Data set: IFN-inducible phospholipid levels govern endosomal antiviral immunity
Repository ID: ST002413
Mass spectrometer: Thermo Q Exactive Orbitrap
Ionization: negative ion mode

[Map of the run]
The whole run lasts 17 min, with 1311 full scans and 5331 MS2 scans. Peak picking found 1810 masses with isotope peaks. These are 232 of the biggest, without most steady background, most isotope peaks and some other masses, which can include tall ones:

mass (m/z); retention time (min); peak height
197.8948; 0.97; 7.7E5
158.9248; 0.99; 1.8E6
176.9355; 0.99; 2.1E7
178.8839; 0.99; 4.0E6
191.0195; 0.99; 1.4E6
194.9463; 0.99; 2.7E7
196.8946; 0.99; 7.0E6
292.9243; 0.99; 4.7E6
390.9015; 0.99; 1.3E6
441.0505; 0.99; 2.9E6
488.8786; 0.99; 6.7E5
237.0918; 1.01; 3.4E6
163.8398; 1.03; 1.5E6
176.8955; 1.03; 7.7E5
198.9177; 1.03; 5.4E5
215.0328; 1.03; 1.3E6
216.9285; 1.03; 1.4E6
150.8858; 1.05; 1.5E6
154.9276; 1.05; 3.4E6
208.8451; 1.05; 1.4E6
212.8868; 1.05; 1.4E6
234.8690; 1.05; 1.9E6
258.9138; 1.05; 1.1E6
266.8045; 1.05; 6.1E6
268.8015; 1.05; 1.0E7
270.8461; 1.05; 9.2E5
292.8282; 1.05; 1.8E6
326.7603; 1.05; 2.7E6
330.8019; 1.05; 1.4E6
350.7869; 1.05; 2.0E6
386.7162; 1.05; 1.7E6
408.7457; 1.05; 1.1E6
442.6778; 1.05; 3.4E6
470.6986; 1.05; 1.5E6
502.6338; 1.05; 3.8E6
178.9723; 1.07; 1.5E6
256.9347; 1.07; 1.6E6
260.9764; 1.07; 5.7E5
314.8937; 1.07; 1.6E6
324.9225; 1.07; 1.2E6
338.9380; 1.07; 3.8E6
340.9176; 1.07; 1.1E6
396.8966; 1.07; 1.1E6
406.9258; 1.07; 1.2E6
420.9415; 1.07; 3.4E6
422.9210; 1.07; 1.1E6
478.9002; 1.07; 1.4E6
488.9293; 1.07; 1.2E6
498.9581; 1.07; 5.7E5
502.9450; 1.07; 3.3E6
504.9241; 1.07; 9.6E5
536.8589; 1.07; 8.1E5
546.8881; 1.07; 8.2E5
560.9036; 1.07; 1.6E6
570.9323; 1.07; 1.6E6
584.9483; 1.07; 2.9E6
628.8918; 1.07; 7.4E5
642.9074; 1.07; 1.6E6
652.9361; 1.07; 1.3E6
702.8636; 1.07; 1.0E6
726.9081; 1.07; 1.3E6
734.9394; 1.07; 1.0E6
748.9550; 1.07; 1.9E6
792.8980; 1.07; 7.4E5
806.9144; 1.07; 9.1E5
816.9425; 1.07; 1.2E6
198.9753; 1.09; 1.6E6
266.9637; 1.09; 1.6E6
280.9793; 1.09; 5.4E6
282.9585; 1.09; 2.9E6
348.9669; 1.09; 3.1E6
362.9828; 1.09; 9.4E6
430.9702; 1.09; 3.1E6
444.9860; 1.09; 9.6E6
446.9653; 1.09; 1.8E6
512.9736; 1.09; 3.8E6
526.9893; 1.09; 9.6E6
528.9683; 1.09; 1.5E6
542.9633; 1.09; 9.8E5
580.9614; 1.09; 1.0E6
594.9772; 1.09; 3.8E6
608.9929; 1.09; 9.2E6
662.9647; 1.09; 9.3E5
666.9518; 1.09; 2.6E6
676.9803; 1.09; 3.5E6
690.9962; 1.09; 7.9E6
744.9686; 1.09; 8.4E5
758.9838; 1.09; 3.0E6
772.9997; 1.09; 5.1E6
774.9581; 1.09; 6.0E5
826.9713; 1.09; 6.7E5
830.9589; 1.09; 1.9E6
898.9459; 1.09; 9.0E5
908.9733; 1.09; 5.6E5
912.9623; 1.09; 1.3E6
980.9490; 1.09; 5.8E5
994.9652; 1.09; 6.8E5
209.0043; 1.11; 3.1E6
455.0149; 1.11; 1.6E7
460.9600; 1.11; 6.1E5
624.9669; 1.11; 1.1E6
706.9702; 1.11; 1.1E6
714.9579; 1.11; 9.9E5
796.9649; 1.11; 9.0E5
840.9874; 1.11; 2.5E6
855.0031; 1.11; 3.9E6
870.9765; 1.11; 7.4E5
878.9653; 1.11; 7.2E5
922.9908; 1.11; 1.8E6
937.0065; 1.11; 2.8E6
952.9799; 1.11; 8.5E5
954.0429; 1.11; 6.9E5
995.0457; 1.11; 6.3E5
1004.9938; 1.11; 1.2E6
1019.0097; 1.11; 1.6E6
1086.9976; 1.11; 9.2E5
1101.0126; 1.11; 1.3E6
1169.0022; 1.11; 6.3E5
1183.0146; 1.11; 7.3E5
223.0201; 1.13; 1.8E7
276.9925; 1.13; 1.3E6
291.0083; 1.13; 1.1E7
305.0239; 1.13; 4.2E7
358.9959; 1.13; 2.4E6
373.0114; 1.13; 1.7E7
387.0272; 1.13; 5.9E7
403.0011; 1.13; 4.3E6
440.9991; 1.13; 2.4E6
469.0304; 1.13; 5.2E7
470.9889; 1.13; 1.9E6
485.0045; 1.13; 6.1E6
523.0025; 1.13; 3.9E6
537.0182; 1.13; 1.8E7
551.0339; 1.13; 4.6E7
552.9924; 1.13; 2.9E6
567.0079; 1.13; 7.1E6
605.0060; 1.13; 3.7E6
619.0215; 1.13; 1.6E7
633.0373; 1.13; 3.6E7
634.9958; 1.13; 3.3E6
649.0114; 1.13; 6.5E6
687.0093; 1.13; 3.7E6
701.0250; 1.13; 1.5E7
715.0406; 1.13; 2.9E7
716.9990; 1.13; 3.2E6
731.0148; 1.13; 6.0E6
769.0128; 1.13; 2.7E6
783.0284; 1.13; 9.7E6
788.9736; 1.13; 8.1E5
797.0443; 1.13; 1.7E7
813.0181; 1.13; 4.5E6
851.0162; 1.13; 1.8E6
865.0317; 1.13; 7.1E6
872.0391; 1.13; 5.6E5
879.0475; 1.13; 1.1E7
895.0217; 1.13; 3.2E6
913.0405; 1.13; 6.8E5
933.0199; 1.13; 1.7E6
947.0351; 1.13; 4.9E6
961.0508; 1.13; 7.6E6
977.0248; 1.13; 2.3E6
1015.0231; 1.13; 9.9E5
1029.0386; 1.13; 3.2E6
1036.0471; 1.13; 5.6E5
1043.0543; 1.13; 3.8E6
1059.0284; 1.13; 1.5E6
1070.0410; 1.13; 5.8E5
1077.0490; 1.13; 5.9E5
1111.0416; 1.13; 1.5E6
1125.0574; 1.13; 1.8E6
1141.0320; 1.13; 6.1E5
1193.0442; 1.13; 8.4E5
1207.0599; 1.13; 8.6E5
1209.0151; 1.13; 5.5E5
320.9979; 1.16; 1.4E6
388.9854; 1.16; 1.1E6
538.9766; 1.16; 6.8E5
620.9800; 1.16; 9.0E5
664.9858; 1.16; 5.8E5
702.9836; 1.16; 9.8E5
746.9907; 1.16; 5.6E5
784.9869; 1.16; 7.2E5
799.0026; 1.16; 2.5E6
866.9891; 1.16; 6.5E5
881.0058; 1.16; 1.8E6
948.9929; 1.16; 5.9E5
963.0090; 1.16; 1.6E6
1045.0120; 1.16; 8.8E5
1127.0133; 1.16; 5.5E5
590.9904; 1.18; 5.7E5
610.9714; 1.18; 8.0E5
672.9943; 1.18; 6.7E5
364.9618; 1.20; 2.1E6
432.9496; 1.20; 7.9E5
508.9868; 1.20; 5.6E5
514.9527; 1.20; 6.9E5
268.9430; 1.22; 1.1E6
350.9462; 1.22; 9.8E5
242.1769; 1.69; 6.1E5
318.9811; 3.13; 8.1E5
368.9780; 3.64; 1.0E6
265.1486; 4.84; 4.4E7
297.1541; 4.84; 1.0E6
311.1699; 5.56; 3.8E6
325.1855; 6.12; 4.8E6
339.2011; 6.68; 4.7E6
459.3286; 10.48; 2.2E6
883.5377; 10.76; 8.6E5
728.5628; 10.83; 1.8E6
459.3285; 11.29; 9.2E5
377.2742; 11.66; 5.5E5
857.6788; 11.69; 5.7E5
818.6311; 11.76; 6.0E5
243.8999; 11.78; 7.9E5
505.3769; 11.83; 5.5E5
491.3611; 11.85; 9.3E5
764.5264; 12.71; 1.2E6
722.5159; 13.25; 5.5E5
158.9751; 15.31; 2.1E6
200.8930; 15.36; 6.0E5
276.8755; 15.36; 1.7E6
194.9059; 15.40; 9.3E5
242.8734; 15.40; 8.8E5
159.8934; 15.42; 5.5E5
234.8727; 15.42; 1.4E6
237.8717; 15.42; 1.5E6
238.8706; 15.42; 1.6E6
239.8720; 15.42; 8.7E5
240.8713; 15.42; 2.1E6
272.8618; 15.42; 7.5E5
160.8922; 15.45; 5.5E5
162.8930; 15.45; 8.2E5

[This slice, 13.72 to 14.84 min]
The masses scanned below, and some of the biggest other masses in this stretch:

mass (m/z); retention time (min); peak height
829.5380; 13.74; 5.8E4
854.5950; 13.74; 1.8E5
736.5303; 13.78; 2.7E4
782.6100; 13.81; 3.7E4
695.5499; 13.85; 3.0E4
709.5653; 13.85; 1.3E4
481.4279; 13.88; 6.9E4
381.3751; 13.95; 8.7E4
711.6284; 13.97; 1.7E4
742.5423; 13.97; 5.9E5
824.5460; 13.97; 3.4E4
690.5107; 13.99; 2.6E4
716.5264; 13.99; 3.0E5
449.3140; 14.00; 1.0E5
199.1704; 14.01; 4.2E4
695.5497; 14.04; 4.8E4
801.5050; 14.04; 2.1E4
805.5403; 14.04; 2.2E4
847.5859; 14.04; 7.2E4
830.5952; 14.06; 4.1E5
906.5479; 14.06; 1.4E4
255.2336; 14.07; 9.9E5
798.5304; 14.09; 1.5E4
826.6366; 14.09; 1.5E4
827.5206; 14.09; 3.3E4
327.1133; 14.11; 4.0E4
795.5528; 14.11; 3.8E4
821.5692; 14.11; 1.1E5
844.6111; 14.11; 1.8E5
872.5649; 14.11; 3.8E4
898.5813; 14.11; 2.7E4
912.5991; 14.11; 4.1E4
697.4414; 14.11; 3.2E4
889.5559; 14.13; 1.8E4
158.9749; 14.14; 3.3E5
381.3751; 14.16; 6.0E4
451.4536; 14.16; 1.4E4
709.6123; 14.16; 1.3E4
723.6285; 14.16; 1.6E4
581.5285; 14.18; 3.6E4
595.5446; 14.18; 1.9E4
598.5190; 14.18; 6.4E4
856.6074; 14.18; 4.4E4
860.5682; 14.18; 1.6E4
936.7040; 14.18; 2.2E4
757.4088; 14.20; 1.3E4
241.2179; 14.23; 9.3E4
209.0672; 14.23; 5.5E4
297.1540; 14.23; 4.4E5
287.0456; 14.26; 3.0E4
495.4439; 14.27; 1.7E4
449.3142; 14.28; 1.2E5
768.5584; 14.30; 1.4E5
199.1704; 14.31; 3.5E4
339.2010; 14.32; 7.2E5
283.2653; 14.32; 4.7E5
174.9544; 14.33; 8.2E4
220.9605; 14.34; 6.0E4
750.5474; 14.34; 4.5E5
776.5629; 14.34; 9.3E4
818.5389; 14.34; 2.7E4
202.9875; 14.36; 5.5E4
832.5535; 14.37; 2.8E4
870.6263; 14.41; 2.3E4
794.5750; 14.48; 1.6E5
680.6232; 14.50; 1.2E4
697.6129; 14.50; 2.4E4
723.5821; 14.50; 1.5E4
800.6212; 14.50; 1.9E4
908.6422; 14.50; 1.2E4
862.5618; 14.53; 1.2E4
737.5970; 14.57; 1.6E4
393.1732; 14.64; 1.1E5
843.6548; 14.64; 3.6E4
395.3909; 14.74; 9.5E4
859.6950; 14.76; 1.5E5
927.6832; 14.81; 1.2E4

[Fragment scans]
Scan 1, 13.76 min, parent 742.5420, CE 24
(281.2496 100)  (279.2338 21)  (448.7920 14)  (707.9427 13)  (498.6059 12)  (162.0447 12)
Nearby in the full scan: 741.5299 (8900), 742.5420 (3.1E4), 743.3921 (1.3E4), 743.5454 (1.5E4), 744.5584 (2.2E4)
C41H77NO8P-; most likely C41H78NO8P as [M-H]-. No structure assigned. Estimated probability 0.96. Likely class: Glycerophospholipids.
Peak assignments: m/z 279.2338 C18H31O2- | m/z 281.2496 C18H33O2-

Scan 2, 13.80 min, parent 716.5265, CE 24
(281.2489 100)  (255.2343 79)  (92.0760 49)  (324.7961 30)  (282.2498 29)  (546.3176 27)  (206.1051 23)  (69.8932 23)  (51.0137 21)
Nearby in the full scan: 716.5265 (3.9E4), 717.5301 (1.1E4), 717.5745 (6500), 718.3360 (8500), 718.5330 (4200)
Likely the lipid PE 34:1 (C39H76NO8P, [M-H]-). Estimated probability 0.82.
Peak assignments: m/z 255.2343 C16H31O2- | m/z 281.2489 C18H33O2-

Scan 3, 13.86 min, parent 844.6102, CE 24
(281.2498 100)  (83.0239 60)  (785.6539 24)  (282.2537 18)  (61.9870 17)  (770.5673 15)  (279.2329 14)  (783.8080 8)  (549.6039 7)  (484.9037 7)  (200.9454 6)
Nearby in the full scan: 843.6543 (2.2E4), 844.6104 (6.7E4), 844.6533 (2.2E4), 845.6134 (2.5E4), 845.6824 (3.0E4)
The ion is C46H87NO10P-.

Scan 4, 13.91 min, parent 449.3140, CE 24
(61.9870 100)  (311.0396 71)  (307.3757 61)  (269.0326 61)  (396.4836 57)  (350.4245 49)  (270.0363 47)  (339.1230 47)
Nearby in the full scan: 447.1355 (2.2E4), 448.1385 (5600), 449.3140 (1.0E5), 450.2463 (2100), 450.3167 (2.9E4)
The ion is C23H45O8-. May be an in-source fragment. Some main peaks are unassigned, so the spectrum may be mixed.

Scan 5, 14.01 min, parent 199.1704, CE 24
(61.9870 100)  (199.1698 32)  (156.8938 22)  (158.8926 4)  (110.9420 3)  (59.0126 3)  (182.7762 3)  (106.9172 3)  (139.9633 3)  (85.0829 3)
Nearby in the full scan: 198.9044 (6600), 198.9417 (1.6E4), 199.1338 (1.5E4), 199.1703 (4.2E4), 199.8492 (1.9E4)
Reads as inorganic or metal-containing ion. Estimated probability 0.80. The spectrum may be mixed.

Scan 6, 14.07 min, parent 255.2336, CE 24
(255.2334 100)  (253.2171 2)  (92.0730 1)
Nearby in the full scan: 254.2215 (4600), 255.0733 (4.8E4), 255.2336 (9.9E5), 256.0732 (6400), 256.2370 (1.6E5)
Ion formula probably C16H31O2-. May be an in-source fragment.

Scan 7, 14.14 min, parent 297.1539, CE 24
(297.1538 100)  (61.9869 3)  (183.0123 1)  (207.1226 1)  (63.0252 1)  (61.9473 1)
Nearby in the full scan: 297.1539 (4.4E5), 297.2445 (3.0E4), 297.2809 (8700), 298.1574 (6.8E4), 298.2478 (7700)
The ion is C16H25O3S-. This scan alone may not settle the call.

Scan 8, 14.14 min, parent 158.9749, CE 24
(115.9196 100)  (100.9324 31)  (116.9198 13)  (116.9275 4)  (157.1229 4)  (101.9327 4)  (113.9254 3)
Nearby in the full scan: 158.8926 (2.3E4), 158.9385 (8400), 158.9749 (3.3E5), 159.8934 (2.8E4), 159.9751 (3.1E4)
Reads as inorganic or metal-containing ion. Estimated probability 0.80.

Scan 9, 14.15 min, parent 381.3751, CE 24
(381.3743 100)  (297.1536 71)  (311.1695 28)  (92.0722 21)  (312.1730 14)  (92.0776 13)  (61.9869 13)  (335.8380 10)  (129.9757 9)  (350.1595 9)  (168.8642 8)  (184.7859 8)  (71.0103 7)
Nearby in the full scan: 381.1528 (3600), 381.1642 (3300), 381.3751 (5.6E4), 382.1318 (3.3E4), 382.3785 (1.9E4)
Ion formula probably C25H49O2-. Some main peaks are unassigned, so the spectrum may be mixed.

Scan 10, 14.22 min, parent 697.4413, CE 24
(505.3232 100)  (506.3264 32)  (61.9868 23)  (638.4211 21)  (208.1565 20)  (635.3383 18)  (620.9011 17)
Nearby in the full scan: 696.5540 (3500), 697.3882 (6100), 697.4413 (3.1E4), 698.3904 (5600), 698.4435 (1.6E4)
Unassigned.

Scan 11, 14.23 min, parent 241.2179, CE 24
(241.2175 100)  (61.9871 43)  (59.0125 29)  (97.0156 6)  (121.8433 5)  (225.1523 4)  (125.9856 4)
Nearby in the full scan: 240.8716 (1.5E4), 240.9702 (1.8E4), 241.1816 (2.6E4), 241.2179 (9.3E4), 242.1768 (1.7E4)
Ion formula probably C15H29O2-. May be an in-source fragment.

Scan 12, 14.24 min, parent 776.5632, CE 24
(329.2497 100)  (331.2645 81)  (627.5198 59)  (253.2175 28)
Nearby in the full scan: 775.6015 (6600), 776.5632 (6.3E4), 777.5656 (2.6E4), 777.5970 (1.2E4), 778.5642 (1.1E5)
Ion formula probably C45H79NO7P-. Estimated probability 0.54.
Peak assignments: m/z 253.2175 C16H29O2- | m/z 329.2497 C22H33O2- | m/z 331.2645 C22H35O2-

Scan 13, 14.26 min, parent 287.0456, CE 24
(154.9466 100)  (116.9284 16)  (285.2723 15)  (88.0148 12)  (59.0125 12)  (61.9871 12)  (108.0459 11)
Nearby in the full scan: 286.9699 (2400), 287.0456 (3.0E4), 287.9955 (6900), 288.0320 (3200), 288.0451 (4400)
Reads as inorganic or metal-containing ion. This scan alone may not settle the call. Estimated probability 0.78.

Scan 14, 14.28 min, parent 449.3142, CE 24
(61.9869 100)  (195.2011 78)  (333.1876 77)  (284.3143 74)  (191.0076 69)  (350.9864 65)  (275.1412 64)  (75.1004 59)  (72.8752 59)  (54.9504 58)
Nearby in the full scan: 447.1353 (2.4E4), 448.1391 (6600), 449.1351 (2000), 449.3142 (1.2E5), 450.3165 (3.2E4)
The ion is C23H45O8-. May be an in-source fragment. Some main peaks are unassigned, so the spectrum may be mixed.

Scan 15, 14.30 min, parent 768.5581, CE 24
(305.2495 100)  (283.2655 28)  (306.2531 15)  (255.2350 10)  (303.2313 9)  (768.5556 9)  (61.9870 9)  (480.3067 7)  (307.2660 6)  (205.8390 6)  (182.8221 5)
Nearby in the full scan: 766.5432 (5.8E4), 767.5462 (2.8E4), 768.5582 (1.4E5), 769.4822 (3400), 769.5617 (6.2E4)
C43H79NO8P-; most likely C43H80NO8P as [M-H]-. No structure assigned. Estimated probability 0.93. Likely class: Glycerophospholipids. This scan alone may not settle the call.
Peak assignments: m/z 283.2655 C18H35O2- | m/z 305.2495 C20H33O2- | m/z 768.5556 C43H79NO8P- (precursor)

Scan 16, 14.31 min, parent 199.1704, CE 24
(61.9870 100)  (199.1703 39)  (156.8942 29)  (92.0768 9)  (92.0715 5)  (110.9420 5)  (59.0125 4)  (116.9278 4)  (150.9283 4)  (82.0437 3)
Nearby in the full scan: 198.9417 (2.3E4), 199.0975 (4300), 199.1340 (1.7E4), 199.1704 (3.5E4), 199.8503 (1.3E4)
Reads as inorganic or metal-containing ion. Estimated probability 0.80. The spectrum may be mixed.

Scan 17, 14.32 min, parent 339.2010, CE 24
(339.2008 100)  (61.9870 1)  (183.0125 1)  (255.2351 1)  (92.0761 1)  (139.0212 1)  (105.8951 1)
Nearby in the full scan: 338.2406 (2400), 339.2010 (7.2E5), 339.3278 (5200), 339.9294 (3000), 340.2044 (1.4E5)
Ion formula probably C19H31O3S-. This scan alone may not settle the call.

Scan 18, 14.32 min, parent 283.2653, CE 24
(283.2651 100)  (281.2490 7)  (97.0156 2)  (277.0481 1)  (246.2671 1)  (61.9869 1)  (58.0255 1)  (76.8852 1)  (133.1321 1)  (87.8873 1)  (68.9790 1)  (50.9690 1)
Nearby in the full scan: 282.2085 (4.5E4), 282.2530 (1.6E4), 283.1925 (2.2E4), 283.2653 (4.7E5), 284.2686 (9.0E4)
The ion is C18H35O2-. This scan alone may not settle the call.

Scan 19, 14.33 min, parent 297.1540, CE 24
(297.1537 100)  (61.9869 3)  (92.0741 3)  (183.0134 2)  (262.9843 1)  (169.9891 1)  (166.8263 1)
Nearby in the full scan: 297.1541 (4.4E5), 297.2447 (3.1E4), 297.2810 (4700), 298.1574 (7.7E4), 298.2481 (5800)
The ion is C16H25O3S-.

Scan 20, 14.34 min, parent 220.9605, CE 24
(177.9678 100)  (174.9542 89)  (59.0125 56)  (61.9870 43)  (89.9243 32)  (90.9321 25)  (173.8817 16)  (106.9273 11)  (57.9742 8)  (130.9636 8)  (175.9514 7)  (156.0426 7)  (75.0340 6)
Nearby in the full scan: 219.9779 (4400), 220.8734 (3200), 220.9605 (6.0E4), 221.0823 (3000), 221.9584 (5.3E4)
Reads as inorganic or metal-containing ion. Estimated probability 0.80.

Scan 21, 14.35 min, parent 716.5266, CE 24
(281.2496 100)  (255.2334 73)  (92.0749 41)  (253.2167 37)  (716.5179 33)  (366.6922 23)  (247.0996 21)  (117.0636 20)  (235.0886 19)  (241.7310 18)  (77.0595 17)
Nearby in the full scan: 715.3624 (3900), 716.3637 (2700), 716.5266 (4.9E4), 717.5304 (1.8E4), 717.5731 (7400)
Likely the lipid PE 34:1 (C39H76NO8P, [M-H]-).

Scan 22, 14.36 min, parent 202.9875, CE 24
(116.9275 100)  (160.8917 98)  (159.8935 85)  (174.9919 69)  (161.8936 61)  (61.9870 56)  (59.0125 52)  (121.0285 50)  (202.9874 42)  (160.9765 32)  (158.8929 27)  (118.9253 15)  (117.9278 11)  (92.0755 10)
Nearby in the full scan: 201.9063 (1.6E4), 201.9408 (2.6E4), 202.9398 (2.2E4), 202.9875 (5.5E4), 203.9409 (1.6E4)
Reads as inorganic or metal-containing ion. This scan alone may not settle the call. Estimated probability 0.78.

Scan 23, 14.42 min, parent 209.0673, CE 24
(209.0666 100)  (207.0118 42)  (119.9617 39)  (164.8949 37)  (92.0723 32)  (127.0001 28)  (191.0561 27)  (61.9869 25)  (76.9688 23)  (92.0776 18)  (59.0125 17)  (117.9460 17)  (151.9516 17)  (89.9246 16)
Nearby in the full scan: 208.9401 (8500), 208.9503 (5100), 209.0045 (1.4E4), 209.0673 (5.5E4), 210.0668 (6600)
Precursor loses H2O to 191.0561.

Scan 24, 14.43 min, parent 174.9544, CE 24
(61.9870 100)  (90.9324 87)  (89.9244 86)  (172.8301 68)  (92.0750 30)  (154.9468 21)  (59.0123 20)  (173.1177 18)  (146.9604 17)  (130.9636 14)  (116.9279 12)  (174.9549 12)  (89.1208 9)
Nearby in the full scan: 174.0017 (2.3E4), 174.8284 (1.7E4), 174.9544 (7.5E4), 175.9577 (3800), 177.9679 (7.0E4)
Reads as inorganic or metal-containing ion. Estimated probability 0.80.

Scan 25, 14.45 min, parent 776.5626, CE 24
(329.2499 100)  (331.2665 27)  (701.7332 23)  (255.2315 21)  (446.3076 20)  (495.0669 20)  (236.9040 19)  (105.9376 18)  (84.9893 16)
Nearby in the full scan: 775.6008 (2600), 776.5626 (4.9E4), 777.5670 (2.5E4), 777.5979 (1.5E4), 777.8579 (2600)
Tentatively the lipid PE O-40:6 (C45H80NO7P, [M-H]-).

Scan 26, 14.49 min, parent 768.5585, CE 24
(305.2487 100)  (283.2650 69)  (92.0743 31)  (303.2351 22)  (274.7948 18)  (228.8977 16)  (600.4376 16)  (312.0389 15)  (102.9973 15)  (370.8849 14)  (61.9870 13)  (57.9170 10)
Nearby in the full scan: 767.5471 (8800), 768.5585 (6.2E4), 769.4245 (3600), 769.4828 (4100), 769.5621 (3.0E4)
The ion is C43H79NO8P-.

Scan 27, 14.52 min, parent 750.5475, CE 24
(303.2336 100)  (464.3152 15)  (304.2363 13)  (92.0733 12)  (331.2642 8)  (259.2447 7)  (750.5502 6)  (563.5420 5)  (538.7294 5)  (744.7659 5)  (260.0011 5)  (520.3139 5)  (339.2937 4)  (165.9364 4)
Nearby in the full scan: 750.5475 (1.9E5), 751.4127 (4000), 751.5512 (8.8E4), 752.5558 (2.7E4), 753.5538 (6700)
Likely the lipid PE O-38:5 (C43H78NO7P, [M-H]-). Estimated probability 0.86.
Peak assignments: m/z 303.2336 C20H31O2- | m/z 331.2642 C22H35O2- | m/z 464.3152 C23H47NO6P- | m/z 563.5420 C37H71O3- | m/z 750.5502 C43H77NO7P- (precursor)

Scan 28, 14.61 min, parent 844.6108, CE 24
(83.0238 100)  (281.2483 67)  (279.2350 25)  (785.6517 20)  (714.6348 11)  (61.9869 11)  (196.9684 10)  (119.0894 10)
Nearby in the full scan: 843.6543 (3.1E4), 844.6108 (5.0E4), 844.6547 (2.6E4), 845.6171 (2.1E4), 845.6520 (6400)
The ion is C46H87NO10P-.

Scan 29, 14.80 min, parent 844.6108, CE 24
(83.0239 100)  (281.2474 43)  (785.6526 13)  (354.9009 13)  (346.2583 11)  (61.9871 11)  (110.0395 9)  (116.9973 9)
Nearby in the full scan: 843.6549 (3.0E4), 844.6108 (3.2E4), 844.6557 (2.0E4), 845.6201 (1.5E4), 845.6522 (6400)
The ion is C46H87NO10P-. This scan alone may not settle the call.

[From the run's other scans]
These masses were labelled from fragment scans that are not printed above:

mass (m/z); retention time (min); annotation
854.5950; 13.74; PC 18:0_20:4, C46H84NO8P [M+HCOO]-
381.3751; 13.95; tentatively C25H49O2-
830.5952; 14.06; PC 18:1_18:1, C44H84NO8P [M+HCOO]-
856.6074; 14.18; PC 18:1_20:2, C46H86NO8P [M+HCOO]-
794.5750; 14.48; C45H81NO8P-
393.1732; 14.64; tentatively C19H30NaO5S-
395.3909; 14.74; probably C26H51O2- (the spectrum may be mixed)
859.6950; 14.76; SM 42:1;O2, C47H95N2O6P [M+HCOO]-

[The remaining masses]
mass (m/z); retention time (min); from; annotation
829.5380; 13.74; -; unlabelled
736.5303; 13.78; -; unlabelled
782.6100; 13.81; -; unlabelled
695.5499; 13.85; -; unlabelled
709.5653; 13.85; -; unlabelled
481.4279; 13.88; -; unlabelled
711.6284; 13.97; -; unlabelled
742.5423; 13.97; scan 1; probably C41H78NO8P [M-H]-
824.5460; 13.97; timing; probably [M-H+CH3COONa]- of the molecule that gives 742.5423 (C41H78NO8P)
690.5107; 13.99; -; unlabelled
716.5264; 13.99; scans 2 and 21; likely PE 34:1, C39H76NO8P [M-H]-
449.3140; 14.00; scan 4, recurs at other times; probably C23H45O8- (the spectrum may be mixed) (perhaps background, or a peak's tail)
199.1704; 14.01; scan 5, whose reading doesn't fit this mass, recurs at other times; unlabelled (perhaps background, or a peak's tail)
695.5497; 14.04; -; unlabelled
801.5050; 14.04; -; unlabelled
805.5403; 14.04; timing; probably [M+NO3]- of the molecule that gives 742.5423 (C41H78NO8P)
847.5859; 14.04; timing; probably [M+NO3]- of the molecule that gives 830.5952 (PC 18:1_18:1)
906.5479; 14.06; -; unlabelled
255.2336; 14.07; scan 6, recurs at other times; tentatively C16H31O2- (perhaps background, or a peak's tail)
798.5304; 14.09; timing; probably [M-H+CH3COONa]- of the molecule that gives 716.5264 (likely PE 34:1)
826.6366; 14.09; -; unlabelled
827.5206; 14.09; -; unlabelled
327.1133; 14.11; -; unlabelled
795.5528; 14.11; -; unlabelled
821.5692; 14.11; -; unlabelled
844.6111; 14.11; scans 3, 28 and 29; probably C46H87NO10P-
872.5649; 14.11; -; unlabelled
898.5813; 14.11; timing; probably [M+HCOO+HCOONa]- of the molecule that gives 830.5952 (PC 18:1_18:1)
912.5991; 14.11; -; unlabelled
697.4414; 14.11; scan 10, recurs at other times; unlabelled (perhaps background, or a peak's tail)
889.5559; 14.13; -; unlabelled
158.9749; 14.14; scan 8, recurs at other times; probably an inorganic or metal-containing ion (perhaps background, or a peak's tail)
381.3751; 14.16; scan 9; tentatively C25H49O2- (the spectrum may be mixed)
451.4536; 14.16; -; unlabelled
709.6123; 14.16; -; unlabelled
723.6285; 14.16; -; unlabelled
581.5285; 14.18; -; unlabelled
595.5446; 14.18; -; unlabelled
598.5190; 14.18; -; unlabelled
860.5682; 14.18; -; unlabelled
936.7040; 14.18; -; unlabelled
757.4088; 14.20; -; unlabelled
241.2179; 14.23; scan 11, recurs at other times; tentatively C15H29O2- (perhaps background, or a peak's tail)
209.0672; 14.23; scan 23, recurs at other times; unlabelled (perhaps background, or a peak's tail)
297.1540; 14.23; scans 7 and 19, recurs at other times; probably C16H25O3S- (perhaps background, or a peak's tail)
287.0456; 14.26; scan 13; probably an inorganic or metal-containing ion
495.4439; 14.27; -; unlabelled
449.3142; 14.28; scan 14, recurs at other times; probably C23H45O8- (the spectrum may be mixed) (perhaps background, or a peak's tail)
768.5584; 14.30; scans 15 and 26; probably C43H80NO8P [M-H]-
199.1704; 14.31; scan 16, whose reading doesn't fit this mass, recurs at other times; unlabelled (perhaps background, or a peak's tail)
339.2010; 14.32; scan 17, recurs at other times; tentatively C19H31O3S- (perhaps background, or a peak's tail)
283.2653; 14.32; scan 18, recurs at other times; probably C18H35O2- (perhaps background, or a peak's tail)
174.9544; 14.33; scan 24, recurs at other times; probably an inorganic or metal-containing ion (perhaps background, or a peak's tail)
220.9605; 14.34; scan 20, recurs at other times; probably an inorganic or metal-containing ion (perhaps background, or a peak's tail)
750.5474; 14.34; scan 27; likely PE O-38:5, C43H78NO7P [M-H]-
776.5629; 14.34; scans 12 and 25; tentatively PE O-40:6, C45H80NO7P [M-H]-
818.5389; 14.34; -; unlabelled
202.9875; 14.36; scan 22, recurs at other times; probably an inorganic or metal-containing ion (perhaps background, or a peak's tail)
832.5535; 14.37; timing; probably [M-H+CH3COONa]- of the molecule that gives 750.5474 (likely PE O-38:5)
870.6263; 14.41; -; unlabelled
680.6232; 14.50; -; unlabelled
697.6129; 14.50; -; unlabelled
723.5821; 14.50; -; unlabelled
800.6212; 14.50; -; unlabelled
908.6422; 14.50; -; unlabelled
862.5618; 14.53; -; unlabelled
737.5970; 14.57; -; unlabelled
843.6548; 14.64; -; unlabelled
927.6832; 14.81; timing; probably [M+HCOO+HCOONa]- of the molecule that gives 859.6950 (SM 42:1;O2)

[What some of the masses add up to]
- At 13.97 min, 3 masses probably come from one molecule, C41H78NO8P: 742.5423 [M-H]-, 805.5403 [M+NO3]- and 824.5460 [M-H+CH3COONa]-.
- At 13.99 min, 2 masses probably come from one molecule, likely PE 34:1 (C39H76NO8P): 716.5264 [M-H]- and 798.5304 [M-H+CH3COONa]-.
- At 14.06 min, 3 masses probably come from one molecule, PC 18:1_18:1 (C44H84NO8P): 830.5952 [M+HCOO]-, 847.5859 [M+NO3]- and 898.5813 [M+HCOO+HCOONa]-.
- At 14.34 min, 2 masses probably come from one molecule, likely PE O-38:5 (C43H78NO7P): 750.5474 [M-H]- and 832.5535 [M-H+CH3COONa]-.
- At 14.76 min, 2 masses probably come from one molecule, SM 42:1;O2 (C47H95N2O6P): 859.6950 [M+HCOO]- and 927.6832 [M+HCOO+HCOONa]-.